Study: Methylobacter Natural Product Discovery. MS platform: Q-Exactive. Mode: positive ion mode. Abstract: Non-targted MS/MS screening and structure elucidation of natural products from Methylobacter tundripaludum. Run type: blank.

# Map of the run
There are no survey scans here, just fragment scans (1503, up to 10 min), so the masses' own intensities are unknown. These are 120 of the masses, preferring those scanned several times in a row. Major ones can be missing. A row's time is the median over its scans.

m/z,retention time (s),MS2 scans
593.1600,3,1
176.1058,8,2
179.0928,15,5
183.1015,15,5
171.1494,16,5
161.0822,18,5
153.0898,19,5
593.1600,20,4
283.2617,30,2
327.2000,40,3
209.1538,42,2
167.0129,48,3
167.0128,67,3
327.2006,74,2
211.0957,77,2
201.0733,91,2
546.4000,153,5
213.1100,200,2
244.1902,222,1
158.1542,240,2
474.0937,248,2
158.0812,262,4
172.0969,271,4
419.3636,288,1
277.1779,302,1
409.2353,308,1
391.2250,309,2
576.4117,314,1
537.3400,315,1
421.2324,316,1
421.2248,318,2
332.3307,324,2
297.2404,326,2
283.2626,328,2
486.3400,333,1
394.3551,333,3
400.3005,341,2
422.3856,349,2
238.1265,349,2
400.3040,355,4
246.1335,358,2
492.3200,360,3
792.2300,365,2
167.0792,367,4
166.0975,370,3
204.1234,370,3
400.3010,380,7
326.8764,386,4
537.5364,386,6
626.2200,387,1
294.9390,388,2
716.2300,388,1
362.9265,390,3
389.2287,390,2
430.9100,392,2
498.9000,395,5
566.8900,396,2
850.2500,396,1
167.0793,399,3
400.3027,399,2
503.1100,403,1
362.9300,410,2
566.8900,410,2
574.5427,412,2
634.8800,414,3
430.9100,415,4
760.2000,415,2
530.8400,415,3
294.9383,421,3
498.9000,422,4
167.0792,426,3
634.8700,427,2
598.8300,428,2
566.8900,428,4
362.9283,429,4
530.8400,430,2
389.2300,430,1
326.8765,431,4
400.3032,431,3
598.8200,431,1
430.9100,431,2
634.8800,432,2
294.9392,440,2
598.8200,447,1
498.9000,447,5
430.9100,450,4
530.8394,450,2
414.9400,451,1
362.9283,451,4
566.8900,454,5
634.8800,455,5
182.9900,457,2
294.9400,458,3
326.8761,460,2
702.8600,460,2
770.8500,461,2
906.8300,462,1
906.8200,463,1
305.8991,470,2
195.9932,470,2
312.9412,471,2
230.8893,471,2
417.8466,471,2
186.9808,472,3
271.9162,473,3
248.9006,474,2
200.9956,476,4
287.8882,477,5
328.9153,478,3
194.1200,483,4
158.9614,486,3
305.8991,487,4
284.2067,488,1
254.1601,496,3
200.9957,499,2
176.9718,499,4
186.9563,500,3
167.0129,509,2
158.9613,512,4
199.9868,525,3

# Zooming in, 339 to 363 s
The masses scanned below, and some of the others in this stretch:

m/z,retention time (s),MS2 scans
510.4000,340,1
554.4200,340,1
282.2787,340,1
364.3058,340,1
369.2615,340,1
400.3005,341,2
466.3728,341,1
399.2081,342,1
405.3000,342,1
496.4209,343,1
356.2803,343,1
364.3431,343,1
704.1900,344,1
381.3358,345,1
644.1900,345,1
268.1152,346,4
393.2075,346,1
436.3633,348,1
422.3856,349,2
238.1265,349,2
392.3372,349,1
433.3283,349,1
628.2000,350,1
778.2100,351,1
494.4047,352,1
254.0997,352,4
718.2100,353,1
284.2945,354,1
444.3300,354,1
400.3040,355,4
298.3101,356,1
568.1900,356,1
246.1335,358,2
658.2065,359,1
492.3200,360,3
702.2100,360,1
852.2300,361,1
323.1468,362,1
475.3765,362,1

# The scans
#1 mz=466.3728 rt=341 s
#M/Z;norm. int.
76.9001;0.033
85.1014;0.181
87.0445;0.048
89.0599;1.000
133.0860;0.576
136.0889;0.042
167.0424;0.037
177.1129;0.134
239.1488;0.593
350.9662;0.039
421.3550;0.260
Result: Likely formula C24H48O7 ([M+NH4]+, ion C24H52NO7+).
Peaks:
  m/z 421.3550 C23H49O6+ (loss of CH3NO)
  m/z 239.1488 C10H23O6+
  m/z 87.0445 C4H7O2+
  m/z 85.1014 C6H13+

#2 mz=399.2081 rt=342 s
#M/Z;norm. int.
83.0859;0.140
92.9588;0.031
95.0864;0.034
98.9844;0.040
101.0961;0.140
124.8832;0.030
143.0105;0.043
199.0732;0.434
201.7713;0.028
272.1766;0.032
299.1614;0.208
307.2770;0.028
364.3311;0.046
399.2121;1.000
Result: Small ions: 95.0864 C7H11+, 83.0859 C6H11+. Tentative formulas, best first: C22H33NaO3P+ 0.09.

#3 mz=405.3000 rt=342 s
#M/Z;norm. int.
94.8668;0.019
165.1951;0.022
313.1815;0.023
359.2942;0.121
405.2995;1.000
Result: Tentative composition C25H41O4+.
Peaks:
  m/z 405.2995 C25H41O4+ (precursor)
  m/z 359.2942 C24H39O2+ (loss of CH2O2)

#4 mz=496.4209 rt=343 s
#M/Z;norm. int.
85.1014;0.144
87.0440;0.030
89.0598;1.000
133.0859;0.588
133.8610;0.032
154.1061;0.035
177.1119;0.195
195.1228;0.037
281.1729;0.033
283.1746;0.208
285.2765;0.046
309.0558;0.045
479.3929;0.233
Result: Neutral losses: NH3 to 479.3929. Small ions: 89.0598 C4H9O2+, 85.1014 C6H13+. Possible markers: 89.0598 (polyethylene glycol unit).

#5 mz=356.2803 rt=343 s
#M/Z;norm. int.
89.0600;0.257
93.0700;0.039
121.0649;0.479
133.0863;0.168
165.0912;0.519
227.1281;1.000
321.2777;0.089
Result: Tentatively CC(C)(C)CC(C)(C)c1ccc(OCCOCCOCCO)cc1 or a related isomer (C20H34O4, [M+NH4]+). Likely class: Benzene and substituted derivatives.
Ranked candidates for C20H34O4 [M+NH4]+:
  CC(C)(C)CC(C)(C)c1ccc(OCCOCCOCCO)cc1 0.37
  CCCCCC(C)(C)c1ccc(OCCOCCOCCO)cc1 0.06
  none of these 0.57
Peaks:
  m/z 227.1281 C12H19O4+
  m/z 165.0912 C10H13O2+
  m/z 121.0649 C8H9O+

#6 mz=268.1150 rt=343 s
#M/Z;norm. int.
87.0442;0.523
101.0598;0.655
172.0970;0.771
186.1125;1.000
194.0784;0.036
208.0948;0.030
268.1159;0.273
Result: Tentative composition C11H19NNaO5+. This ion alone may not settle the call.
Peaks:
  m/z 268.1159 C11H19NNaO5+ (precursor)
  m/z 186.1125 C9H16NO3+ (loss of C2H3NaO2)
  m/z 172.0970 C8H14NO3+ (loss of C3H5NaO2)
  m/z 101.0598 C5H9O2+
  m/z 87.0442 C4H7O2+

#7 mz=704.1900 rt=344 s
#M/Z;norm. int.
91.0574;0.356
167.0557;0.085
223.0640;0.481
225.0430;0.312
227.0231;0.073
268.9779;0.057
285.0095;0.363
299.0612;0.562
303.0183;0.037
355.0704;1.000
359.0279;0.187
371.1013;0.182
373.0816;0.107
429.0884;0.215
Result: Reads as siloxane background ion.

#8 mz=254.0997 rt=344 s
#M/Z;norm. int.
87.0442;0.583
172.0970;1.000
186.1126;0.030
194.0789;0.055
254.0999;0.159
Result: [M+Na]+ of C10H17NO5; best candidate, uncertain: 2-[acetyl(2-acetyloxyethyl)amino]ethyl acetate, CC(=O)OCCN(CCOC(C)=O)C(C)=O. Likely class: Carboxylic acids and derivatives.
Ranked candidates for C10H17NO5 [M+Na]+:
  2-[acetyl(2-acetyloxyethyl)amino]ethyl acetate, CC(=O)OCCN(CCOC(C)=O)C(C)=O 0.65
  none of these 0.35
Peaks:
  m/z 254.0999 C10H17NNaO5+ (precursor)
  m/z 194.0789 C8H13NNaO3+ (loss of C2H4O2)
  m/z 172.0970 C8H14NO3+ (loss of C2H3NaO2)
  m/z 87.0442 C4H7O2+

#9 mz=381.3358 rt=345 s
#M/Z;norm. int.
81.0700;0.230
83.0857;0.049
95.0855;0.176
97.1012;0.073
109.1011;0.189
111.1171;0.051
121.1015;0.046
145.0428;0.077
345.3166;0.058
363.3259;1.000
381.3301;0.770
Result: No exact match. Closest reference: FA 22:1 ([M+H]+ 339.3258), shifted by +42.0106 (+C2H2O). Ion C24H45O3+, neutral C24H44O3. The formula is firmer than the structure.
Peaks:
  m/z 363.3259 C24H43O2+ (loss of H2O)
  m/z 345.3166 C24H41O+ (loss of 2 H2O)
  m/z 121.1015 C9H13+
  m/z 111.1171 C8H15+
  m/z 109.1011 C8H13+
  m/z 97.1012 C7H13+
  m/z 95.0855 C7H11+
  m/z 83.0857 C6H11+
  m/z 81.0700 C6H9+

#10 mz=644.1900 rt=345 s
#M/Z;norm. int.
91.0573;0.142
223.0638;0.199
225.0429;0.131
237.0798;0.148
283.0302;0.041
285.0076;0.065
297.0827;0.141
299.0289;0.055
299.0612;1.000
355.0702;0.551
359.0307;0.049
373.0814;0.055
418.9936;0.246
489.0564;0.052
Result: Reads as siloxane background ion.

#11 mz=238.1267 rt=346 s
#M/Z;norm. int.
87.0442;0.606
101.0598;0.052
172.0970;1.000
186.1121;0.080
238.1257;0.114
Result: Small ions: 87.0442 C4H7O2+. Tentative formulas, best first: C9H20NO6+ 0.31.

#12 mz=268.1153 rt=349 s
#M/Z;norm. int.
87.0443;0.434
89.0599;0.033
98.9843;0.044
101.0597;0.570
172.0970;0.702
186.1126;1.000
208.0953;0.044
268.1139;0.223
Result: Likely formula C11H19NO5 ([M+Na]+, ion C11H19NNaO5+). This ion alone may not settle the call.
Peaks:
  m/z 268.1139 C11H19NNaO5+ (precursor)
  m/z 208.0953 C9H15NNaO3+ (loss of C2H4O2)
  m/z 186.1126 C9H16NO3+ (loss of C2H3NaO2)
  m/z 172.0970 C8H14NO3+ (loss of C3H5NaO2)
  m/z 101.0597 C5H9O2+
  m/z 87.0443 C4H7O2+

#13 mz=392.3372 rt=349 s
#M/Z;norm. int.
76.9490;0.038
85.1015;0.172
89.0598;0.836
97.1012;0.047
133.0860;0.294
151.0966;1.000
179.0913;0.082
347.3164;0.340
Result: Tentative composition C21H46NO5+.
Ranked candidates for C21H42O5 [M+NH4]+:
  CCCCCCCCCCCCCCOCCOCCOCCOC=O (in silico) 0.16
  none of these 0.84
Peaks:
  m/z 347.3164 C20H43O4+ (loss of CH3NO)
  m/z 179.0913 C7H15O5+
  m/z 151.0966 C6H15O4+
  m/z 97.1012 C7H13+
  m/z 85.1015 C6H13+

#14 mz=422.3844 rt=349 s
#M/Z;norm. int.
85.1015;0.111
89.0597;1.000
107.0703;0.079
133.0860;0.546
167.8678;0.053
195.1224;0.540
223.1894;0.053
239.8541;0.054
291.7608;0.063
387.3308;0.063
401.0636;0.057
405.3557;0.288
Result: Likely formula C23H48O5 ([M+NH4]+, ion C23H52NO5+). A better scan would help confirm this.
Ranked candidates for C23H48O5 [M+NH4]+:
  2-[2-[2-(2-pentadecoxyethoxy)ethoxy]ethoxy]ethanol, CCCCCCCCCCCCCCCOCCOCCOCCOCCO 0.47
  none of these 0.53
Peaks:
  m/z 405.3557 C23H49O5+ (loss of NH3)
  m/z 195.1224 C8H19O5+
  m/z 107.0703 C4H11O3+
  m/z 85.1015 C6H13+

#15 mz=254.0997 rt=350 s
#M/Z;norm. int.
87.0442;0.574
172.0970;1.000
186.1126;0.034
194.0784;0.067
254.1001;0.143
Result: [M+Na]+ of C10H17NO5; best candidate, uncertain: 2-[acetyl(2-acetyloxyethyl)amino]ethyl acetate, CC(=O)OCCN(CCOC(C)=O)C(C)=O.
Ranked candidates for C10H17NO5 [M+Na]+:
  2-[acetyl(2-acetyloxyethyl)amino]ethyl acetate, CC(=O)OCCN(CCOC(C)=O)C(C)=O 0.65
  none of these 0.35
Peaks:
  m/z 254.1001 C10H17NNaO5+ (precursor)
  m/z 194.0784 C8H13NNaO3+ (loss of C2H4O2)
  m/z 172.0970 C8H14NO3+ (loss of C2H3NaO2)
  m/z 87.0442 C4H7O2+

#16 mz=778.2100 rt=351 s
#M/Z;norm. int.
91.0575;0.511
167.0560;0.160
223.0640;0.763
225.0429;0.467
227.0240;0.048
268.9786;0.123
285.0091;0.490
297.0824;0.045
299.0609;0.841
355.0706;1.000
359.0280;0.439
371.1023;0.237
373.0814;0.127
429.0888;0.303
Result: Reads as siloxane background ion.

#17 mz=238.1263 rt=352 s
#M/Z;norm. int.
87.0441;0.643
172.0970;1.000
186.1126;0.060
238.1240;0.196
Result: Small ions: 87.0441 C4H7O2+. Tentative formulas, best first: C9H20NO6+ 0.21.

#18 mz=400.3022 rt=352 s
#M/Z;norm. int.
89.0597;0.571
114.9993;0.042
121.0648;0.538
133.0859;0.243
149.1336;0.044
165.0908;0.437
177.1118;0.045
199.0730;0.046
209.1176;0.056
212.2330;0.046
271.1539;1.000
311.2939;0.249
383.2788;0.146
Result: [M+NH4]+ of C22H38O5; best candidate, uncertain: Triton X-45(n=4), CC(C)(C)CC(C)(C)c1ccc(OCCOCCOCCOCCO)cc1. Likely class: Benzene and substituted derivatives.
Ranked candidates for C22H38O5 [M+NH4]+:
  Triton X-45(n=4), CC(C)(C)CC(C)(C)c1ccc(OCCOCCOCCOCCO)cc1 0.52
  none of these 0.48
Peaks:
  m/z 383.2788 C22H39O5+ (loss of NH3)
  m/z 311.2939 C20H39O2+ (loss of C2H3NO3)
  m/z 271.1539 C14H23O5+
  m/z 209.1176 C12H17O3+
  m/z 165.0908 C10H13O2+
  m/z 149.1336 C11H17+
  m/z 121.0648 C8H9O+

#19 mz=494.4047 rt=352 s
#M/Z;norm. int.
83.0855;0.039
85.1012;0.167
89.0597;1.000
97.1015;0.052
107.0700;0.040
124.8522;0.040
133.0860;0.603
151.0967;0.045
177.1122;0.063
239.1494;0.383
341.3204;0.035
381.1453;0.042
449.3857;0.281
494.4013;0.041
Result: Likely formula C26H52O7 ([M+NH4]+, ion C26H56NO7+).
Peaks:
  m/z 494.4013 C26H56NO7+ (precursor)
  m/z 449.3857 C25H53O6+ (loss of CH3NO)
  m/z 239.1494 C10H23O6+
  m/z 151.0967 C6H15O4+
  m/z 107.0700 C4H11O3+
  m/z 97.1015 C7H13+
  m/z 85.1012 C6H13+

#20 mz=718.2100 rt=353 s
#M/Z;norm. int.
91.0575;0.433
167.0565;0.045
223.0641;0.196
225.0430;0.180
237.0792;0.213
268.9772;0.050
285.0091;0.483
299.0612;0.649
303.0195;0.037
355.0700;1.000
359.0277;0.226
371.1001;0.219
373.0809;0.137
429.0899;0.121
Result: Reads as siloxane background ion.

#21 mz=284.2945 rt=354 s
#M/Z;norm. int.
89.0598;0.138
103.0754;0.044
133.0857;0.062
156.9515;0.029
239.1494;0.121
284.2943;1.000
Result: The ion is C18H38NO+.

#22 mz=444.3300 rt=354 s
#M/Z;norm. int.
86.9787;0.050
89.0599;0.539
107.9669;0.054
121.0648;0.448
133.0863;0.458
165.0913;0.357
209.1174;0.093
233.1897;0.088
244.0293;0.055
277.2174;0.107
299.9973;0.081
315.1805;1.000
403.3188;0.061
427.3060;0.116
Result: Likely formula C24H42O6 ([M+NH4]+, ion C24H46NO6+).
Ranked candidates for C24H42O6 [M+NH4]+:
  CC(C)(C)CC(C)(C)c1ccc(OCCOCCOCCOCCOCCO)cc1 0.59
  none of these 0.41
Peaks:
  m/z 427.3060 C24H43O6+ (loss of NH3)
  m/z 315.1805 C16H27O6+
  m/z 233.1897 C16H25O+
  m/z 209.1174 C12H17O3+
  m/z 165.0913 C10H13O2+
  m/z 121.0648 C8H9O+

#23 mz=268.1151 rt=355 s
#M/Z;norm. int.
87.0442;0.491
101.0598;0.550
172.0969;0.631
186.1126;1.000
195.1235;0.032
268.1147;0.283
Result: Likely formula C11H19NO5 ([M+Na]+, ion C11H19NNaO5+). This ion alone may not settle the call.
Peaks:
  m/z 268.1147 C11H19NNaO5+ (precursor)
  m/z 186.1126 C9H16NO3+ (loss of C2H3NaO2)
  m/z 172.0969 C8H14NO3+ (loss of C3H5NaO2)
  m/z 101.0598 C5H9O2+
  m/z 87.0442 C4H7O2+

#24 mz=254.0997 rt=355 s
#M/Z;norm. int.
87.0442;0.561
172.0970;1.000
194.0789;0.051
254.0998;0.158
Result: [M+Na]+ of C10H17NO5; best candidate, uncertain: 2-[acetyl(2-acetyloxyethyl)amino]ethyl acetate, CC(=O)OCCN(CCOC(C)=O)C(C)=O.
Ranked candidates for C10H17NO5 [M+Na]+:
  2-[acetyl(2-acetyloxyethyl)amino]ethyl acetate, CC(=O)OCCN(CCOC(C)=O)C(C)=O 0.65
  none of these 0.35
Peaks:
  m/z 254.0998 C10H17NNaO5+ (precursor)
  m/z 194.0789 C8H13NNaO3+ (loss of C2H4O2)
  m/z 172.0970 C8H14NO3+ (loss of C2H3NaO2)
  m/z 87.0442 C4H7O2+

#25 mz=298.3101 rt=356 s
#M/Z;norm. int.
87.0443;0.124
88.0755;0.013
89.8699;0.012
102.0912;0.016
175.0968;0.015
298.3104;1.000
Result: Tentative composition C19H40NO+.

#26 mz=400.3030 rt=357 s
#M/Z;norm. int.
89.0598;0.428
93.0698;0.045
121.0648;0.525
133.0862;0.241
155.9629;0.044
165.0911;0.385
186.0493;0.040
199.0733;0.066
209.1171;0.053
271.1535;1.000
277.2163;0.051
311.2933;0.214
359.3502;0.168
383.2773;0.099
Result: [M+NH4]+ of C22H38O5; best candidate, uncertain: Triton X-45(n=4), CC(C)(C)CC(C)(C)c1ccc(OCCOCCOCCOCCO)cc1.
Ranked candidates for C22H38O5 [M+NH4]+:
  Triton X-45(n=4), CC(C)(C)CC(C)(C)c1ccc(OCCOCCOCCOCCO)cc1 0.52
  none of these 0.48
Peaks:
  m/z 383.2773 C22H39O5+ (loss of NH3)
  m/z 311.2933 C20H39O2+ (loss of C2H3NO3)
  m/z 271.1535 C14H23O5+
  m/z 209.1171 C12H17O3+
  m/z 165.0911 C10H13O2+
  m/z 121.0648 C8H9O+
  m/z 93.0698 C7H9+

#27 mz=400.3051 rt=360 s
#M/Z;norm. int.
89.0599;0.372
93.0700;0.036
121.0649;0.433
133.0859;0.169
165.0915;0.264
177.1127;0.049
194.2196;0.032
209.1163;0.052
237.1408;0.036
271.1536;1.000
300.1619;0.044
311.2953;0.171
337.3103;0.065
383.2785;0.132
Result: Likely Triton X-45(n=4), CC(C)(C)CC(C)(C)c1ccc(OCCOCCOCCOCCO)cc1 (C22H38O5, [M+NH4]+). Likely class: Benzene and substituted derivatives. A better scan would help confirm this.
Ranked candidates for C22H38O5 [M+NH4]+:
  Triton X-45(n=4), CC(C)(C)CC(C)(C)c1ccc(OCCOCCOCCOCCO)cc1 0.74
  none of these 0.26
Peaks:
  m/z 383.2785 C22H39O5+ (loss of NH3)
  m/z 311.2953 C20H39O2+ (loss of C2H3NO3)
  m/z 271.1536 C14H23O5+ (piece *c1ccc(OCCOCCOCCOCCO)cc1)
  m/z 209.1163 C12H17O3+
  m/z 165.0915 C10H13O2+
  m/z 121.0649 C8H9O+

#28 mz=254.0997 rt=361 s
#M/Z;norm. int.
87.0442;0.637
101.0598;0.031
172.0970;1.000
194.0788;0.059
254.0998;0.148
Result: [M+Na]+ of C10H17NO5; best candidate, uncertain: 2-[acetyl(2-acetyloxyethyl)amino]ethyl acetate, CC(=O)OCCN(CCOC(C)=O)C(C)=O. Likely class: Carboxylic acids and derivatives.
Ranked candidates for C10H17NO5 [M+Na]+:
  2-[acetyl(2-acetyloxyethyl)amino]ethyl acetate, CC(=O)OCCN(CCOC(C)=O)C(C)=O 0.65
  none of these 0.35
Peaks:
  m/z 254.0998 C10H17NNaO5+ (precursor)
  m/z 194.0788 C8H13NNaO3+ (loss of C2H4O2)
  m/z 172.0970 C8H14NO3+ (loss of C2H3NaO2)
  m/z 87.0442 C4H7O2+

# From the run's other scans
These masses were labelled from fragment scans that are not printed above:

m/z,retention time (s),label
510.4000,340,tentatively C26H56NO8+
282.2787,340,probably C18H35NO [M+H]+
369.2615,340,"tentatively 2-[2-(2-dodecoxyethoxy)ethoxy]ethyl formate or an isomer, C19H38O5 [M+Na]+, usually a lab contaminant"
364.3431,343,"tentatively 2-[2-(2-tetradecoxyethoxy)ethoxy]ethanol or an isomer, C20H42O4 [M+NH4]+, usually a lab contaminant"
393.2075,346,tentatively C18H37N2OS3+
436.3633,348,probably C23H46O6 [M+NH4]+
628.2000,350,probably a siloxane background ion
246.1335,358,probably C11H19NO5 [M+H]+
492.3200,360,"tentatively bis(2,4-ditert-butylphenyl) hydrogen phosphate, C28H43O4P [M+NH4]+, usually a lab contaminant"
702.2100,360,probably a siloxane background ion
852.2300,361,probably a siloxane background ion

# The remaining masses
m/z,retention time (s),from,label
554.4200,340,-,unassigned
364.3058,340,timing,"probably [M+NH4]+ of the molecule that gives 369.2615 (tentatively 2-[2-(2-dodecoxyethoxy)ethoxy]ethyl formate or an isomer), usually a lab contaminant"
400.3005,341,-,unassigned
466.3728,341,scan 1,probably C24H48O7 [M+NH4]+
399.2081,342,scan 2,unassigned
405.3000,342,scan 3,tentatively C25H41O4+
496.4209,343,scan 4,unassigned
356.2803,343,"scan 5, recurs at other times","tentatively CC(C)(C)CC(C)(C)c1ccc(OCCOCCOCCO)cc1 or an isomer, C20H34O4 [M+NH4]+, usually a lab contaminant (perhaps background, or a peak's tail)"
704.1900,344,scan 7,probably a siloxane background ion
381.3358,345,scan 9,probably C24H44O3 [M+H]+
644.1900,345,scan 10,probably a siloxane background ion
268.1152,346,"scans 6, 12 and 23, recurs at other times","probably C11H19NO5 [M+Na]+ (perhaps background, or a peak's tail)"
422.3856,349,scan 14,probably C23H48O5 [M+NH4]+
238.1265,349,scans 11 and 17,unassigned
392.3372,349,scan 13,tentatively C21H46NO5+
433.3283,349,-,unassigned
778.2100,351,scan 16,probably a siloxane background ion
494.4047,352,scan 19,probably C26H52O7 [M+NH4]+
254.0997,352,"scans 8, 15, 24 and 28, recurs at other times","tentatively 2-[acetyl(2-acetyloxyethyl)amino]ethyl acetate, C10H17NO5 [M+Na]+, usually a lab contaminant (perhaps background, or a peak's tail)"
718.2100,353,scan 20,probably a siloxane background ion
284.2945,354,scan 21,probably C18H38NO+
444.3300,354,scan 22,probably C24H42O6 [M+NH4]+
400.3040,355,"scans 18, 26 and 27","likely Triton X-45(n=4), C22H38O5 [M+NH4]+, usually a lab contaminant"
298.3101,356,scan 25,tentatively C19H40NO+
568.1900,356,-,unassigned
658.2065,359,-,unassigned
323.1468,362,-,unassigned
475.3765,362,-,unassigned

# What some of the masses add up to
- At 340 s, 2 masses probably come from one molecule, tentatively 2-[2-(2-dodecoxyethoxy)ethoxy]ethyl formate or an isomer (C19H38O5), usually a lab contaminant: 369.2615 [M+Na]+ and 364.3058 [M+NH4]+.